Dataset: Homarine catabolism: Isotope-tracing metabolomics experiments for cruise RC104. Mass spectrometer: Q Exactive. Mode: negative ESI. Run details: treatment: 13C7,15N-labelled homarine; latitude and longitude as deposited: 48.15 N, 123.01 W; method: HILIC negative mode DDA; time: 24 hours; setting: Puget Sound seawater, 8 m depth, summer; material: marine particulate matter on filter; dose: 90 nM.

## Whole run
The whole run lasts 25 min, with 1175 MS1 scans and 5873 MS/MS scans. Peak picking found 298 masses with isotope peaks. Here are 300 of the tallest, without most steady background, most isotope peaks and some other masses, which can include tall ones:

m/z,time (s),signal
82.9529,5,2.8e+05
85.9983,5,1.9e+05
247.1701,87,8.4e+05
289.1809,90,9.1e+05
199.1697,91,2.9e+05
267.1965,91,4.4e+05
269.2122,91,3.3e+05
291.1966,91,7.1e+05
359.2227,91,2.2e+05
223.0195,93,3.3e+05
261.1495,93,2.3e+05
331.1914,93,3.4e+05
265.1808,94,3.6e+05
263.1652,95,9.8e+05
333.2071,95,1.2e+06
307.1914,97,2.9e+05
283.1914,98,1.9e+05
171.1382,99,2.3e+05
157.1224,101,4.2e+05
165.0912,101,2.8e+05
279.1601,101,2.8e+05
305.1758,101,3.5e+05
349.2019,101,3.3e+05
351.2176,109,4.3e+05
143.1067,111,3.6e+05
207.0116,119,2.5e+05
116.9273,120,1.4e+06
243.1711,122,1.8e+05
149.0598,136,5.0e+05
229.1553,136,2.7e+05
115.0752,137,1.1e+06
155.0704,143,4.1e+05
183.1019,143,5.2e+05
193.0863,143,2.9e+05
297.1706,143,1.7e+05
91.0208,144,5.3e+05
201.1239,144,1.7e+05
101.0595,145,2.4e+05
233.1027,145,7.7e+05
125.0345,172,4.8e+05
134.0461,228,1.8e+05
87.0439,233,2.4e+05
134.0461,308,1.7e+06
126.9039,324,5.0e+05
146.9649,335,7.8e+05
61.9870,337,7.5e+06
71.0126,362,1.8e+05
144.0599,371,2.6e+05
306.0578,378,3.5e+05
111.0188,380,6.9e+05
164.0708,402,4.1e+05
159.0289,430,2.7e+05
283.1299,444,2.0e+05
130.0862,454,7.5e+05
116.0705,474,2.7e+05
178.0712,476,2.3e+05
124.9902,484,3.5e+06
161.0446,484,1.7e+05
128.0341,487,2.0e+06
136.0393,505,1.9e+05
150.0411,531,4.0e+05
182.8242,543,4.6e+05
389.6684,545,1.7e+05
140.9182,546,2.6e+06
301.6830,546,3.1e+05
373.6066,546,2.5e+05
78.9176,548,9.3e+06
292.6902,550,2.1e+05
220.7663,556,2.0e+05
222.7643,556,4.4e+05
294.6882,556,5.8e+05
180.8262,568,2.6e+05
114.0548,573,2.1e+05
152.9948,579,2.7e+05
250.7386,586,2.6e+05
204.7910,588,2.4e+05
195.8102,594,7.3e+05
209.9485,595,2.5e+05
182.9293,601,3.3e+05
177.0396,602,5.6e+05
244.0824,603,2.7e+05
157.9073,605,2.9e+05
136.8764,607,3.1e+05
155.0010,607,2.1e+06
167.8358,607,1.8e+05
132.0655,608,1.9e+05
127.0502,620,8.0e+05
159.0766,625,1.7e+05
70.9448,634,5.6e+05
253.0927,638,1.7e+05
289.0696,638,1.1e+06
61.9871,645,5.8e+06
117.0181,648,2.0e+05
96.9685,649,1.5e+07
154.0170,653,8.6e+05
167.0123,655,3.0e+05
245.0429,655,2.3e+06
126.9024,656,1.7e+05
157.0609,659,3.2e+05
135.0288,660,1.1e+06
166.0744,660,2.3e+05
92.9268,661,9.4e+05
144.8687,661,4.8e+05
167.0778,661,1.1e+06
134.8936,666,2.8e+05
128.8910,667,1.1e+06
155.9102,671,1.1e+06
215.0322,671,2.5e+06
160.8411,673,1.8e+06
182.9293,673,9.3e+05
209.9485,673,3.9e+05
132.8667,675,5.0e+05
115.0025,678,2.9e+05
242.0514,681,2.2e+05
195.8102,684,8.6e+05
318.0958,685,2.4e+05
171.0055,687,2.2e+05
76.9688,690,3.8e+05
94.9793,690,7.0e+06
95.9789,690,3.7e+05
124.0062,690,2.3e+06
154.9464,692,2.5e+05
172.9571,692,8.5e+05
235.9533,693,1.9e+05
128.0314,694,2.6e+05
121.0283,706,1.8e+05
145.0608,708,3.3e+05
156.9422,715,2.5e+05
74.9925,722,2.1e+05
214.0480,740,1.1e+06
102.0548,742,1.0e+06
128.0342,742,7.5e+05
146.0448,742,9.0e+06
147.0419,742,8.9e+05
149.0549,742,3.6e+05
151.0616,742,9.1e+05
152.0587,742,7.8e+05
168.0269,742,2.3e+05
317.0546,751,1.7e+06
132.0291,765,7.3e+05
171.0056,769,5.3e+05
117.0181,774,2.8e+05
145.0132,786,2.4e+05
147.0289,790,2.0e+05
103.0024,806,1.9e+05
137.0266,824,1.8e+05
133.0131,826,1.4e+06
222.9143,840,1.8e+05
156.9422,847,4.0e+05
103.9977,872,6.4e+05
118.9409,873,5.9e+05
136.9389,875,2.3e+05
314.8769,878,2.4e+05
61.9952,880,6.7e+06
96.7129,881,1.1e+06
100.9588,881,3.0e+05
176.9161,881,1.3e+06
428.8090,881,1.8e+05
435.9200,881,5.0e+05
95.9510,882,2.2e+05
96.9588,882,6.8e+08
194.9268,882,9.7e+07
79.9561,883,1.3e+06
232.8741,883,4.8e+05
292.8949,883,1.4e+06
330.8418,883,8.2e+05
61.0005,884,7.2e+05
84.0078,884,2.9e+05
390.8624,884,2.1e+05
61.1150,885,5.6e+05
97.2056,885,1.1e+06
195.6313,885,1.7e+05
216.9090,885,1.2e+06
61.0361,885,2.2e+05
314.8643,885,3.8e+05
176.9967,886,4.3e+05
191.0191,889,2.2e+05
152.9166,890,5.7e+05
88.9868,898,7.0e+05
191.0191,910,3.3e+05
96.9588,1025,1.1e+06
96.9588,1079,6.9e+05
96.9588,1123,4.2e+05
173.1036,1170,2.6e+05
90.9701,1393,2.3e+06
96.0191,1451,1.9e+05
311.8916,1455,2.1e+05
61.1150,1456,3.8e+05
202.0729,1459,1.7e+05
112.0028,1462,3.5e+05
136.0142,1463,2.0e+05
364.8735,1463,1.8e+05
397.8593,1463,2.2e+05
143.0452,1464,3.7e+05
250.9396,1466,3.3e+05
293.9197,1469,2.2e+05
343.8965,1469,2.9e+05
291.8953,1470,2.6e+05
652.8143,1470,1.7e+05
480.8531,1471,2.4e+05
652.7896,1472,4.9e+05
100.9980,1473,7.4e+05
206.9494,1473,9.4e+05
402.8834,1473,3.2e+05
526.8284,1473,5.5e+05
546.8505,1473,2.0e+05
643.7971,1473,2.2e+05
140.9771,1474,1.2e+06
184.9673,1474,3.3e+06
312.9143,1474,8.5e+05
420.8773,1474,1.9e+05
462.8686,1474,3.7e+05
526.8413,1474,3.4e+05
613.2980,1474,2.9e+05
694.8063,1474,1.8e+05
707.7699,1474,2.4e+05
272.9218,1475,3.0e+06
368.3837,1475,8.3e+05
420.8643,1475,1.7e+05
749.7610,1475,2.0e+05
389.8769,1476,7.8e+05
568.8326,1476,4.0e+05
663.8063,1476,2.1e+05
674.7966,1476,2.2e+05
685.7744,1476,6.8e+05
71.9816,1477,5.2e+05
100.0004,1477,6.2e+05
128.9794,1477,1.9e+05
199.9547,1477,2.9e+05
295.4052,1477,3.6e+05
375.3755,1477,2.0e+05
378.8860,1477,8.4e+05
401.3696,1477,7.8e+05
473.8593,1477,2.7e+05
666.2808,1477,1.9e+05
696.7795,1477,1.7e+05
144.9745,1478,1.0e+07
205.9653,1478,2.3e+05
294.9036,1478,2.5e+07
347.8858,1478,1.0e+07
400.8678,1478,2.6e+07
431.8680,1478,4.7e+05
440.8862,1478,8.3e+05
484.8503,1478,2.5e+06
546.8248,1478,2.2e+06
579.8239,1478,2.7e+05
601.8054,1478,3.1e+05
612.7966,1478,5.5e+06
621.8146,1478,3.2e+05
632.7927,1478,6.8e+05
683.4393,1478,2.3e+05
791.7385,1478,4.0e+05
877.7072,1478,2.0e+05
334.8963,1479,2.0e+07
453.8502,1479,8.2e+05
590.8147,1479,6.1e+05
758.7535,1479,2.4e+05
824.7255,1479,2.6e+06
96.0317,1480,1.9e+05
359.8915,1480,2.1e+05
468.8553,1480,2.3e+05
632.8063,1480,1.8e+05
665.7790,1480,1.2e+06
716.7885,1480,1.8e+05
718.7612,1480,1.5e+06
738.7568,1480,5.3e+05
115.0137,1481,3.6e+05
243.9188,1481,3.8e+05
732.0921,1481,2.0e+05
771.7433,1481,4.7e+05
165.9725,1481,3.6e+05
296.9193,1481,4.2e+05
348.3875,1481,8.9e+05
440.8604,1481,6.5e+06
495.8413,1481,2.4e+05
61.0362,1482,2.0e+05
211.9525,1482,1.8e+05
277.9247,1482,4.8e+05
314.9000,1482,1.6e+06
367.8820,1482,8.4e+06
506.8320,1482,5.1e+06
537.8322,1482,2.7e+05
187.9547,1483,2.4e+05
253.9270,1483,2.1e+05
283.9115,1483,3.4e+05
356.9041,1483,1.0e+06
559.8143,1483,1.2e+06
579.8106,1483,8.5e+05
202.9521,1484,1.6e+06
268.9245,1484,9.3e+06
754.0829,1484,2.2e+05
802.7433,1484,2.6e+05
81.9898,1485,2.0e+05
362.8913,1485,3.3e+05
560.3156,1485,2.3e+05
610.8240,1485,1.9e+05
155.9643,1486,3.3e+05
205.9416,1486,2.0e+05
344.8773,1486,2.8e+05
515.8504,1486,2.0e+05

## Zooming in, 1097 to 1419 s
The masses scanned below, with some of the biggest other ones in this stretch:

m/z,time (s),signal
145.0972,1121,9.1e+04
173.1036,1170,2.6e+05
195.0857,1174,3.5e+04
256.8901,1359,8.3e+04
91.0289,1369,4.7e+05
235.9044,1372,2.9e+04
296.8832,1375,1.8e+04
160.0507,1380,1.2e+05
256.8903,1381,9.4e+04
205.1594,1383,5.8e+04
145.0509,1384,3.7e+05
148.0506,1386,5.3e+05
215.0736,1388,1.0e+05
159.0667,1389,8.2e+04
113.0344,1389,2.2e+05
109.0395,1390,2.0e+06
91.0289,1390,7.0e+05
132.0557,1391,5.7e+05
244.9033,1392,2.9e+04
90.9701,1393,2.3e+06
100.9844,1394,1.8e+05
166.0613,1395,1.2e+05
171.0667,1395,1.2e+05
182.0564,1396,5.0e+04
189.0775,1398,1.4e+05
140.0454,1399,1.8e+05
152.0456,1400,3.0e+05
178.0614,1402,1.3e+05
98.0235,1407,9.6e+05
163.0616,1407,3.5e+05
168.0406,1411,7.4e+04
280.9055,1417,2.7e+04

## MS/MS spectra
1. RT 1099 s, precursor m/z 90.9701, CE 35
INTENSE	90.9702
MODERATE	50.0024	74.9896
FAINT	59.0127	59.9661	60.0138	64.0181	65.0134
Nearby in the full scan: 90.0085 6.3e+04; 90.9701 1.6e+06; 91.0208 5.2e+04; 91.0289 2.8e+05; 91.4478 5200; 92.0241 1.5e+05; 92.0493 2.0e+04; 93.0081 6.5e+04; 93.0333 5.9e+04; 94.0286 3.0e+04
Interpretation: Unknown.

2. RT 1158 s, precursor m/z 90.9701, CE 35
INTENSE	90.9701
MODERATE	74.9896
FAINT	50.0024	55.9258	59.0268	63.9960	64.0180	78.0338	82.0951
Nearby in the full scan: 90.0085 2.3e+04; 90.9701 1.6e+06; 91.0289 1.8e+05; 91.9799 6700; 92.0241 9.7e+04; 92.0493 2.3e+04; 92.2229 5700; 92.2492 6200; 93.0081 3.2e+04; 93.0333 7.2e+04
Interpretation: No confident match or formula.

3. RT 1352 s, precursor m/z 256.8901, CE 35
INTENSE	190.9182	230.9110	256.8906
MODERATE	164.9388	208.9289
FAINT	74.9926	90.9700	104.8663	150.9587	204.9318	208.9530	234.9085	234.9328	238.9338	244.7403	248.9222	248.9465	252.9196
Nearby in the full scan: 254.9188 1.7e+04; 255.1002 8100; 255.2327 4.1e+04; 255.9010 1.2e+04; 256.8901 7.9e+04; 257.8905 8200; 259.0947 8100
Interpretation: Likely inorganic or metal-containing ion. Confidence 0.80.

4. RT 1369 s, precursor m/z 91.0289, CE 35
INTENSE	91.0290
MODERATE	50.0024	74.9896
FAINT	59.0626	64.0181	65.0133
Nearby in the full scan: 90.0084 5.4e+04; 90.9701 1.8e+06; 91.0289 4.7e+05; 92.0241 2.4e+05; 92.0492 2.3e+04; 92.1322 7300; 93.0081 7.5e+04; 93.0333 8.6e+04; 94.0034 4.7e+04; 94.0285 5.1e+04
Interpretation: Low-mass fragments fit 64.0181 C4H2N-. The spectrum may be mixed.

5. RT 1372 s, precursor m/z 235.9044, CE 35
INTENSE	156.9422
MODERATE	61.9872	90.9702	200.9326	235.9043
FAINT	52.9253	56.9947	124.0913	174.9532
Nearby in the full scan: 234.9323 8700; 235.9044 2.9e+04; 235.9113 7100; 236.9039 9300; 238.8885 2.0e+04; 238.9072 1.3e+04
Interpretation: Likely inorganic or metal-containing ion. Confidence 0.80.

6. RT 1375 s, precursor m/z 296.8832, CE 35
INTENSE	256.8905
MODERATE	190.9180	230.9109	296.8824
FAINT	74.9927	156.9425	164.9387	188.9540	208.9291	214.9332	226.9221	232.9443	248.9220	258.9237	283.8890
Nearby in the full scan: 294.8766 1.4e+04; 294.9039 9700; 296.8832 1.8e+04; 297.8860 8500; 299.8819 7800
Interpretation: Likely inorganic or metal-containing ion. Confidence 0.80.

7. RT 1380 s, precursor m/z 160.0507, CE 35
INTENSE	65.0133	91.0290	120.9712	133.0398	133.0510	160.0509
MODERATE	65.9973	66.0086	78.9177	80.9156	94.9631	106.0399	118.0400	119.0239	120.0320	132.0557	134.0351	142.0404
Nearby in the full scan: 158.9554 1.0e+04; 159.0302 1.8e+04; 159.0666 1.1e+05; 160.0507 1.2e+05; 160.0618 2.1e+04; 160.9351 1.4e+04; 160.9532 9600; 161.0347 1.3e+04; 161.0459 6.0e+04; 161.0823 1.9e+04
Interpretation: Precursor loses HCN to 133.0398, CO to 132.0557, C2H2O to 118.0400. Low-mass fragments fit 132.0557 C7H6N3-, 118.0400 C6H4N3-, 106.0399 C5H4N3-, 91.0290 C5H3N2-.

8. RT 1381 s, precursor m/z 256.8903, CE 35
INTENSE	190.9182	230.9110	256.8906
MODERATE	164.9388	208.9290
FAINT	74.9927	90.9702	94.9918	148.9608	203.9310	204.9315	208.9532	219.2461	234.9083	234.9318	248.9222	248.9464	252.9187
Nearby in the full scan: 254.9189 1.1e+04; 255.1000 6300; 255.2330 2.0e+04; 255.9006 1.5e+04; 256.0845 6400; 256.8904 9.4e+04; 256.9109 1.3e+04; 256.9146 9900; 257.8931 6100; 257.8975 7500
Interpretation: Likely inorganic or metal-containing ion. Confidence 0.80.

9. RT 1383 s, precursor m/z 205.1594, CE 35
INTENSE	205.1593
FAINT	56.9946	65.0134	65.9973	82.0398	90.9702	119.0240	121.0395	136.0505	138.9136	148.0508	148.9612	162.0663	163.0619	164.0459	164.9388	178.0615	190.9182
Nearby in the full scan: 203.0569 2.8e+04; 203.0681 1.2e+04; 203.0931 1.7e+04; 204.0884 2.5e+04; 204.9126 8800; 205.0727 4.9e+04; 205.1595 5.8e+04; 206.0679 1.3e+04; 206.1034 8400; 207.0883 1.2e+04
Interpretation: No confident match or formula.

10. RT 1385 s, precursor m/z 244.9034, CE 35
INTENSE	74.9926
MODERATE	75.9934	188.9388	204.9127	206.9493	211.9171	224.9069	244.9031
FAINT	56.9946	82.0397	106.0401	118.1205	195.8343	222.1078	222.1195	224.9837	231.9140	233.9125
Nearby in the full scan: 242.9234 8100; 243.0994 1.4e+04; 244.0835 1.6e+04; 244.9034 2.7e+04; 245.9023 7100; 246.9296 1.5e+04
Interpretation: Likely inorganic or metal-containing ion. Confidence 0.80.

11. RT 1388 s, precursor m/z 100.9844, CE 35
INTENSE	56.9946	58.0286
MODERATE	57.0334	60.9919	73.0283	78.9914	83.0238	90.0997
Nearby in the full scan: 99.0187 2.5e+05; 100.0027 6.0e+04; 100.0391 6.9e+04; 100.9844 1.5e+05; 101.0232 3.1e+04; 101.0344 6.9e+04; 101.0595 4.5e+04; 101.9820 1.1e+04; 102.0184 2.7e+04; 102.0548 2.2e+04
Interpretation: Precursor loses CO2 to 56.9946. The spectrum may be mixed.

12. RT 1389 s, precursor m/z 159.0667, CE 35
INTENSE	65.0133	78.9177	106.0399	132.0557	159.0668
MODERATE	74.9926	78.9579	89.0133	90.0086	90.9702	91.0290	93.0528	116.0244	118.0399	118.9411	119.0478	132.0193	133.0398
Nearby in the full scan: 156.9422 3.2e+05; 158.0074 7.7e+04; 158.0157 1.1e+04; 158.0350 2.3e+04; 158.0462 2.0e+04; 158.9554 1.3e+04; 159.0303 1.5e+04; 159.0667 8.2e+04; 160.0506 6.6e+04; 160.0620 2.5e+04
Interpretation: Precursor loses HCN to 132.0557. Low-mass fragments fit 132.0557 C7H6N3-, 118.0399 C6H4N3-, 106.0399 C5H4N3-, 91.0290 C5H3N2-.

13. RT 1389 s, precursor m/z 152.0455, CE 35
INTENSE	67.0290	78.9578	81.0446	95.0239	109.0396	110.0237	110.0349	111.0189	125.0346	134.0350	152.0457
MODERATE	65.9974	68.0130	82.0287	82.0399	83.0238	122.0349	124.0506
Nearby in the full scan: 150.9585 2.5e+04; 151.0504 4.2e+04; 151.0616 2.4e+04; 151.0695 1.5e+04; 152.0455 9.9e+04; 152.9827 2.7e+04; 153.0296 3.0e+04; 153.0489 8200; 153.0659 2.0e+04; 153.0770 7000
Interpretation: Tentative composition C6H6N3O2-. Confidence 0.77.
Peak assignments:
65.9974 C3NO- (loss of C3H6N2O)
67.0290 C3H3N2- (loss of C3H3NO2)
68.0130 C3H2NO- (loss of C3H4N2O)
81.0446 C4H5N2- (loss of C2HNO2)
82.0287 C4H4NO- (loss of C2H2N2O)
82.0399 C3H4N3- (loss of C3H2O2)
83.0238 C3H3N2O- (loss of C3H3NO)
95.0239 C4H3N2O- (loss of C2H3NO)
109.0396 C5H5N2O- (loss of HNCO)
110.0237 C5H4NO2- (loss of CH2N2)
110.0349 C4H4N3O- (loss of C2H2O)
111.0189 C4H3N2O2- (loss of C2H3N)
122.0349 C5H4N3O- (loss of CH2O)
124.0506 C5H6N3O- (loss of CO)
125.0346 C5H5N2O2- (loss of HCN)
134.0350 C6H4N3O- (loss of H2O)
152.0457 C6H6N3O2- precursor

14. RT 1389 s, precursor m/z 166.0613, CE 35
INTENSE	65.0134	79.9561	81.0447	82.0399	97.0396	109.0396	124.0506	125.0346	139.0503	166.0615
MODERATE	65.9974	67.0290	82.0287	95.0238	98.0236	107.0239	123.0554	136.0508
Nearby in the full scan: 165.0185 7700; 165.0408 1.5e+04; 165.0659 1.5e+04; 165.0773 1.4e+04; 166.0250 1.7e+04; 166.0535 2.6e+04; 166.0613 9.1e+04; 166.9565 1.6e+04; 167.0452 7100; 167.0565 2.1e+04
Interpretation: Precursor loses HCN to 139.0503, C2H2O to 124.0506, HNCO to 123.0554. Low-mass fragments fit 139.0503 C6H7N2O2-, 125.0346 C5H5N2O2-, 124.0506 C5H6N3O-, 123.0554 C6H7N2O-, 109.0396 C5H5N2O-, 98.0236 C4H4NO2-, 97.0396 C4H5N2O-, 95.0238 C4H3N2O-, 82.0399 C3H4N3-, 82.0287 C4H4NO-, 81.0447 C4H5N2-, 67.0290 C3H3N2-.

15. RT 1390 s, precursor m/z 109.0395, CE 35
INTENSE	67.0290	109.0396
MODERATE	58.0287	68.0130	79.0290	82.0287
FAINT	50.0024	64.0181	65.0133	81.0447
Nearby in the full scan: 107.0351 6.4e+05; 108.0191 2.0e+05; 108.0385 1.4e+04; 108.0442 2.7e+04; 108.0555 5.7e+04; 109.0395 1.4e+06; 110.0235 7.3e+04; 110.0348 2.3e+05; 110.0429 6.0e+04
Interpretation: Precursor loses HCN to 82.0287, CH2O to 79.0290, C2H2O to 67.0290. Low-mass fragments fit 82.0287 C4H4NO-, 79.0290 C4H3N2-, 68.0130 C3H2NO-, 67.0290 C3H3N2-.

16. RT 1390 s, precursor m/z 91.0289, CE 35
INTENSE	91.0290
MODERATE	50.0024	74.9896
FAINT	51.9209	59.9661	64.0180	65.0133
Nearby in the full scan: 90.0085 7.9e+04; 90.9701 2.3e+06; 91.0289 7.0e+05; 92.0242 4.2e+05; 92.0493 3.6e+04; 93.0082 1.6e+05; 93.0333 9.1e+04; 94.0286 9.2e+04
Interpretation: Low-mass fragments fit 64.0180 C4H2N-. The spectrum may be mixed.

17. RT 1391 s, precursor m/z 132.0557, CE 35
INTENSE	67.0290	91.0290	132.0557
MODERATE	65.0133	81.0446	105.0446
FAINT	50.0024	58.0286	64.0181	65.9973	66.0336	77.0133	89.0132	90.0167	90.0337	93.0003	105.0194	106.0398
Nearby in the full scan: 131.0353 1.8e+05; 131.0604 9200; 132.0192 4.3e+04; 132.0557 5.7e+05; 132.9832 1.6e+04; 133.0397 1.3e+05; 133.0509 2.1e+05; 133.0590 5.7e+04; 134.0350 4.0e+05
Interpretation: Precursor loses HCN to 105.0446. Low-mass fragments fit 105.0446 C6H5N2-, 91.0290 C5H3N2-, 64.0181 C4H2N-.

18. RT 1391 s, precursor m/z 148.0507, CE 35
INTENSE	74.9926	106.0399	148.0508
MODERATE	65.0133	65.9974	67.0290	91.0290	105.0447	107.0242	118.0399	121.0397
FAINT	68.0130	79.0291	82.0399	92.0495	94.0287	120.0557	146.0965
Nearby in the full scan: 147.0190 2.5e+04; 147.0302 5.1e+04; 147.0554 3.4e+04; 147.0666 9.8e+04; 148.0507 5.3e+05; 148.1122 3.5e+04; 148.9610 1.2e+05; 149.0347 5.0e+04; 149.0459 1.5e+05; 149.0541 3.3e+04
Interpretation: Precursor loses HCN to 121.0397, CH2O to 118.0399, C2H2O to 106.0399, HNCO to 105.0447. Low-mass fragments fit 120.0557 C6H6N3-, 118.0399 C6H4N3-, 106.0399 C5H4N3-, 105.0447 C6H5N2-, 94.0287 C5H4NO-, 92.0495 C6H6N-, 91.0290 C5H3N2-, 82.0399 C3H4N3-, 79.0291 C4H3N2-, 68.0130 C3H2NO-, 67.0290 C3H3N2-.

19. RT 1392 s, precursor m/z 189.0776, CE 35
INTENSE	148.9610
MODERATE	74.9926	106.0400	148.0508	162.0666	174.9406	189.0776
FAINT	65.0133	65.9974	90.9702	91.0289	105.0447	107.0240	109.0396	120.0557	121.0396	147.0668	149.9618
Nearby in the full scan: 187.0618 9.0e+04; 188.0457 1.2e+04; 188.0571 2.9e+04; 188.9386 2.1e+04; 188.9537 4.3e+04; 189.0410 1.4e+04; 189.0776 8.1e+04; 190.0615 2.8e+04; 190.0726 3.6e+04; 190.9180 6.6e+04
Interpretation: Low-mass fragments fit 120.0557 C6H6N3-, 106.0400 C5H4N3-.

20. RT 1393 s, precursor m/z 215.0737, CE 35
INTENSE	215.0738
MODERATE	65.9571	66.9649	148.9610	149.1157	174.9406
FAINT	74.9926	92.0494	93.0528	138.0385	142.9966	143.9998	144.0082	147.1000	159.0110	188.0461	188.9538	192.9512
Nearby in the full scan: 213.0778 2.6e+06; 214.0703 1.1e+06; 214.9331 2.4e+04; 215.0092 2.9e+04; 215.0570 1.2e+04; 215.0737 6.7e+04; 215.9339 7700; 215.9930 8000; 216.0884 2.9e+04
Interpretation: No confident match or formula. The spectrum may be mixed.

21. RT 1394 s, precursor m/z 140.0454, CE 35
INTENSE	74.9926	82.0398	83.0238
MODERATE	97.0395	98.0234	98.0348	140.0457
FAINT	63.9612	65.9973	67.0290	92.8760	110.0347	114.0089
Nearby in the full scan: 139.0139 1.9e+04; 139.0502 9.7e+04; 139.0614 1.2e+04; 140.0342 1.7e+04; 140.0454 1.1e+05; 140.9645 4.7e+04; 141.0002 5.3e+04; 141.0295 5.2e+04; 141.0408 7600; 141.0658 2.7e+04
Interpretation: Precursor loses C2H2O to 98.0348, HNCO to 97.0395. Low-mass fragments fit 110.0347 C4H4N3O-, 98.0348 C3H4N3O-, 98.0234 C4H4NO2-, 97.0395 C4H5N2O-, 83.0238 C3H3N2O-, 82.0398 C3H4N3-.

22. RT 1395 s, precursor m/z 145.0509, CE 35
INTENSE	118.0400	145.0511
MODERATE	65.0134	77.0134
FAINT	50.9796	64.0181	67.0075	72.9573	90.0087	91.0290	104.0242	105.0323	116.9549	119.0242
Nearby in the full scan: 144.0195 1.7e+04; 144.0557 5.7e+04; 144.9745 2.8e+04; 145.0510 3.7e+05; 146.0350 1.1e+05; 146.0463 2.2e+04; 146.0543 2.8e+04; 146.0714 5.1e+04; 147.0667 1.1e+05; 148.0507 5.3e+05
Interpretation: C7H5N4-; most likely C7H6N4 as [M-H]-. No structure assigned. Confidence 0.81.
Peak assignments:
64.0181 C4H2N- (loss of C3H3N3)
65.0134 C3HN2- (loss of C4H4N2)
77.0134 C4HN2- (loss of C3H4N2)
91.0290 C5H3N2- (loss of C2H2N2)
118.0400 C6H4N3- (loss of HCN)
145.0511 C7H5N4- precursor

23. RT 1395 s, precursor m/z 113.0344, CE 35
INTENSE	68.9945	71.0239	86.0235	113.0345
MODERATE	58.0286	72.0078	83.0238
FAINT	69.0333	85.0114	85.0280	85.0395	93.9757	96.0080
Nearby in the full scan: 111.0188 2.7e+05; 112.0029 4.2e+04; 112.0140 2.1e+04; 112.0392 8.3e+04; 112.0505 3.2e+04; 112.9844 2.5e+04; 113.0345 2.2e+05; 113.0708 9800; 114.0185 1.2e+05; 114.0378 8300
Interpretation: Precursor loses HCN to 86.0235, CH2O to 83.0238, C2H2O to 71.0239. Low-mass fragments fit 96.0080 C4H2NO2-, 86.0235 C3H4NO2-, 85.0280 C4H5O2-, 83.0238 C3H3N2O-, 72.0078 C2H2NO2-, 71.0239 C2H3N2O-, 58.0286 C2H4NO-.

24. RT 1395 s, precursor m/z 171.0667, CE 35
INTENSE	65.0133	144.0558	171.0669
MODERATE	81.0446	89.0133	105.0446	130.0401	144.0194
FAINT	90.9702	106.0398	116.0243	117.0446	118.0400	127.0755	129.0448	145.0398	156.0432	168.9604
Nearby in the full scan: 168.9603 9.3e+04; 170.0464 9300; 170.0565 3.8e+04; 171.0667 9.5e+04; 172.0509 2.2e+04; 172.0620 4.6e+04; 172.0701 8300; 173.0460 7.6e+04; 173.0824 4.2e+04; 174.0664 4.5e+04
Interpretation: Tentative composition C9H7N4-. The call may need more than this one scan. Confidence 0.74.
Peak assignments:
65.0133 C3HN2-
105.0446 C6H5N2- (loss of C3H2N2)
106.0398 C5H4N3- (loss of C4H3N)
117.0446 C7H5N2- (loss of C2H2N2)
118.0400 C6H4N3- (loss of C3H3N)
129.0448 C8H5N2- (loss of CH2N2)
130.0401 C7H4N3- (loss of C2H3N)
144.0558 C8H6N3- (loss of HCN)
171.0669 C9H7N4- precursor
Possible structures for C9H8N4 [M-H]- (probability):
2-(2-phenylhydrazinyl)propanedinitrile, N#CC(C#N)NNc1ccccc1 0.13
CC(CC(C#N)C#N)C(C#N)C#N (in silico) 0.04
2-ethylpropane-1,1,3,3-tetracarbonitrile, CCC(C(C#N)C#N)C(C#N)C#N 0.04
not listed 0.79

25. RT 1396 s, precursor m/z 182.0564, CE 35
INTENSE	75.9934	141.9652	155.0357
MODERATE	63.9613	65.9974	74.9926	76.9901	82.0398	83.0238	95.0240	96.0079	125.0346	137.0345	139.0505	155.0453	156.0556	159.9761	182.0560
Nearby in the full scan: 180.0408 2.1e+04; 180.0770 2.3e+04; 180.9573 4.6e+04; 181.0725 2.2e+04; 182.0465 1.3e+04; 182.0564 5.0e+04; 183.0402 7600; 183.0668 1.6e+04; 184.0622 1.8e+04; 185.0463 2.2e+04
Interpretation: Tentative composition C7H8N3O3-. This ion alone may not settle the call.

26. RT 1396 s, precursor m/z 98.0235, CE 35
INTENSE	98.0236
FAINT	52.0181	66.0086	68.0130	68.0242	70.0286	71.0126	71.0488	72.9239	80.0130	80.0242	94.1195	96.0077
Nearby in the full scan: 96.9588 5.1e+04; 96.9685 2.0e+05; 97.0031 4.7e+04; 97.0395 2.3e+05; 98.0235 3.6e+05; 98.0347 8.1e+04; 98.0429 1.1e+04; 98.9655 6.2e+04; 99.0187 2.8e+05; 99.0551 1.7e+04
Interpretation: Precursor loses H2O to 80.0130, CO to 70.0286, CH2O to 68.0130, CH2O2 to 52.0181. Low-mass fragments fit 96.0077 C4H2NO2-, 80.0130 C4H2NO-, 71.0126 C3H3O2-, 70.0286 C3H4NO-, 68.0242 C2H2N3-, 68.0130 C3H2NO-.

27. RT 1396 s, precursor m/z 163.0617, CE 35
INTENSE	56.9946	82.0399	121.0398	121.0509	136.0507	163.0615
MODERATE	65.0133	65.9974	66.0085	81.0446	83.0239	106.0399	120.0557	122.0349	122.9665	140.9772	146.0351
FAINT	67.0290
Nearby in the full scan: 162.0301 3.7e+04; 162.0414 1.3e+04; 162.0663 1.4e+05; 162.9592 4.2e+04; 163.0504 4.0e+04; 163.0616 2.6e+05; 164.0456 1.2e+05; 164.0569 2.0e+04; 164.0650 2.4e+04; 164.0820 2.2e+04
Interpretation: Tentative composition C7H7N4O-. The call may need more than this one scan. Confidence 0.63.
Peak assignments:
65.0133 C3HN2- (loss of C4H6N2O)
65.9974 C3NO- (loss of C4H7N3)
67.0290 C3H3N2- (loss of C4H4N2O)
81.0446 C4H5N2- (loss of C3H2N2O)
82.0399 C3H4N3- (loss of C4H3NO)
83.0239 C3H3N2O- (loss of C4H4N2)
106.0399 C5H4N3- (loss of C2H3NO)
120.0557 C6H6N3- (loss of HNCO)
121.0398 C6H5N2O- (loss of CH2N2)
121.0509 C5H5N4- (loss of C2H2O)
122.0349 C5H4N3O- (loss of C2H3N)
136.0507 C6H6N3O- (loss of HCN)
146.0351 C7H4N3O- (loss of NH3)
163.0615 C7H7N4O- precursor

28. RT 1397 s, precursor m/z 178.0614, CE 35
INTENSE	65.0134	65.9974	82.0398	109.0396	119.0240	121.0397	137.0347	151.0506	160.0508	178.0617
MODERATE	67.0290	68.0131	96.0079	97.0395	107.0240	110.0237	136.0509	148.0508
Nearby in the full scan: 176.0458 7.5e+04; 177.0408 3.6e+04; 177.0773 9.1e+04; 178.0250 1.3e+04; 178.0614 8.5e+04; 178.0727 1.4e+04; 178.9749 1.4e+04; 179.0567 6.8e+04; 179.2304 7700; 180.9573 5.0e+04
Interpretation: Tentative composition C8H8N3O2-. Confidence 0.85.
Peak assignments:
65.0134 C3HN2-
65.9974 C3NO-
67.0290 C3H3N2-
68.0131 C3H2NO-
82.0398 C3H4N3- (loss of C5H4O2)
96.0079 C4H2NO2- (loss of C4H6N2)
97.0395 C4H5N2O- (loss of C4H3NO)
107.0240 C5H3N2O- (loss of C3H5NO)
109.0396 C5H5N2O- (loss of C3H3NO)
110.0237 C5H4NO2- (loss of C3H4N2)
121.0397 C6H5N2O- (loss of C2H3NO)
136.0509 C6H6N3O- (loss of C2H2O)
137.0347 C6H5N2O2- (loss of C2H3N)
148.0508 C7H6N3O- (loss of CH2O)
151.0506 C7H7N2O2- (loss of HCN)
160.0508 C8H6N3O- (loss of H2O)
178.0617 C8H8N3O2- precursor

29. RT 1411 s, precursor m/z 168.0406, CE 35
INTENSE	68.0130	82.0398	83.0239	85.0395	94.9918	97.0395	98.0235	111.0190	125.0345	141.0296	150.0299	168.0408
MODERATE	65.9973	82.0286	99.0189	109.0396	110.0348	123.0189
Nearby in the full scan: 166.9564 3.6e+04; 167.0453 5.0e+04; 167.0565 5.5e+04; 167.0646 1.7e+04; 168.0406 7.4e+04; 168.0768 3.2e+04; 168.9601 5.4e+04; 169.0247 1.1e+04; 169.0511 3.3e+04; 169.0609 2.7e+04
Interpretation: Precursor loses H2O to 150.0299, HCN to 141.0296, HNCO to 125.0345, C3H2O3 to 82.0398. Low-mass fragments fit 141.0296 C5H5N2O3-, 125.0345 C5H5N2O2-, 123.0189 C5H3N2O2-, 111.0190 C4H3N2O2-, 110.0348 C4H4N3O-, 109.0396 C5H5N2O-, 99.0189 C3H3N2O2-, 98.0235 C4H4NO2-, 97.0395 C4H5N2O-, 85.0395 C3H5N2O-, 83.0239 C3H3N2O-, 82.0398 C3H4N3-, 82.0286 C4H4NO-, 68.0130 C3H2NO-.

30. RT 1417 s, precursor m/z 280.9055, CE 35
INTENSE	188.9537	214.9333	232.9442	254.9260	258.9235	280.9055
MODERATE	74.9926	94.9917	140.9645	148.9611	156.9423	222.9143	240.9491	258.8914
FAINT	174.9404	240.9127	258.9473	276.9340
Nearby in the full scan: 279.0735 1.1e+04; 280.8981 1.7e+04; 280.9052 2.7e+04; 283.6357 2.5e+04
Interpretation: Likely inorganic or metal-containing ion. Confidence 0.80.

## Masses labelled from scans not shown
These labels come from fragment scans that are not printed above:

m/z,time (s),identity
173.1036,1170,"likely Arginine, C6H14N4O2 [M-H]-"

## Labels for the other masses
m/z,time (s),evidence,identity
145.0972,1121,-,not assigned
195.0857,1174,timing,probably [M+Na-2H]- of the molecule that gives 173.1036 (likely Arginine)
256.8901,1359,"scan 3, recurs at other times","probably an inorganic or metal-containing ion (perhaps background, or a peak's tail)"
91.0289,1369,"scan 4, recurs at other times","not assigned (perhaps background, or a peak's tail)"
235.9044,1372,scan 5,probably an inorganic or metal-containing ion
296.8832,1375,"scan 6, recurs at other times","probably an inorganic or metal-containing ion (perhaps background, or a peak's tail)"
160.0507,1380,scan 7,not assigned
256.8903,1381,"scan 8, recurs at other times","probably an inorganic or metal-containing ion (perhaps background, or a peak's tail)"
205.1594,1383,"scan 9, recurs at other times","not assigned (perhaps background, or a peak's tail)"
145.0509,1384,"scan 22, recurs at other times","probably C7H6N4 [M-H]- (perhaps background, or a peak's tail)"
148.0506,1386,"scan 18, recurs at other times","not assigned (perhaps background, or a peak's tail)"
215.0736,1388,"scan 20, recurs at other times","not assigned (perhaps background, or a peak's tail)"
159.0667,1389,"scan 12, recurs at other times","not assigned (perhaps background, or a peak's tail)"
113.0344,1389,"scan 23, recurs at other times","not assigned (perhaps background, or a peak's tail)"
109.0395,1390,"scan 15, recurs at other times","not assigned (perhaps background, or a peak's tail)"
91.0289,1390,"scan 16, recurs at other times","not assigned (perhaps background, or a peak's tail)"
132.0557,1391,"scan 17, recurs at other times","not assigned (perhaps background, or a peak's tail)"
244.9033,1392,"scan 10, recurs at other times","probably an inorganic or metal-containing ion (perhaps background, or a peak's tail)"
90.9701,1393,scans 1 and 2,not assigned
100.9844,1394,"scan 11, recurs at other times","not assigned (perhaps background, or a peak's tail)"
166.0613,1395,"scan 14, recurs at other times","not assigned (perhaps background, or a peak's tail)"
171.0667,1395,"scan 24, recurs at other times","tentatively C9H7N4- (perhaps background, or a peak's tail)"
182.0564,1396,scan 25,tentatively C7H8N3O3-
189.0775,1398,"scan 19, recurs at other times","not assigned (perhaps background, or a peak's tail)"
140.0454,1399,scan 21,not assigned
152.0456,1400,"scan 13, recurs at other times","tentatively C6H6N3O2- (perhaps background, or a peak's tail)"
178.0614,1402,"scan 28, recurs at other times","tentatively C8H8N3O2- (perhaps background, or a peak's tail)"
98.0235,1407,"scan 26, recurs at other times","not assigned (perhaps background, or a peak's tail)"
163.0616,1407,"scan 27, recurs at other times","tentatively C7H7N4O- (perhaps background, or a peak's tail)"
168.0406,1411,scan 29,not assigned
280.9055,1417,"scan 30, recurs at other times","probably an inorganic or metal-containing ion (perhaps background, or a peak's tail)"

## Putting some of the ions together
- At 1170 s, 2 masses probably come from one molecule, likely Arginine (C6H14N4O2): 173.1036 [M-H]- and 195.0857 [M+Na-2H]-.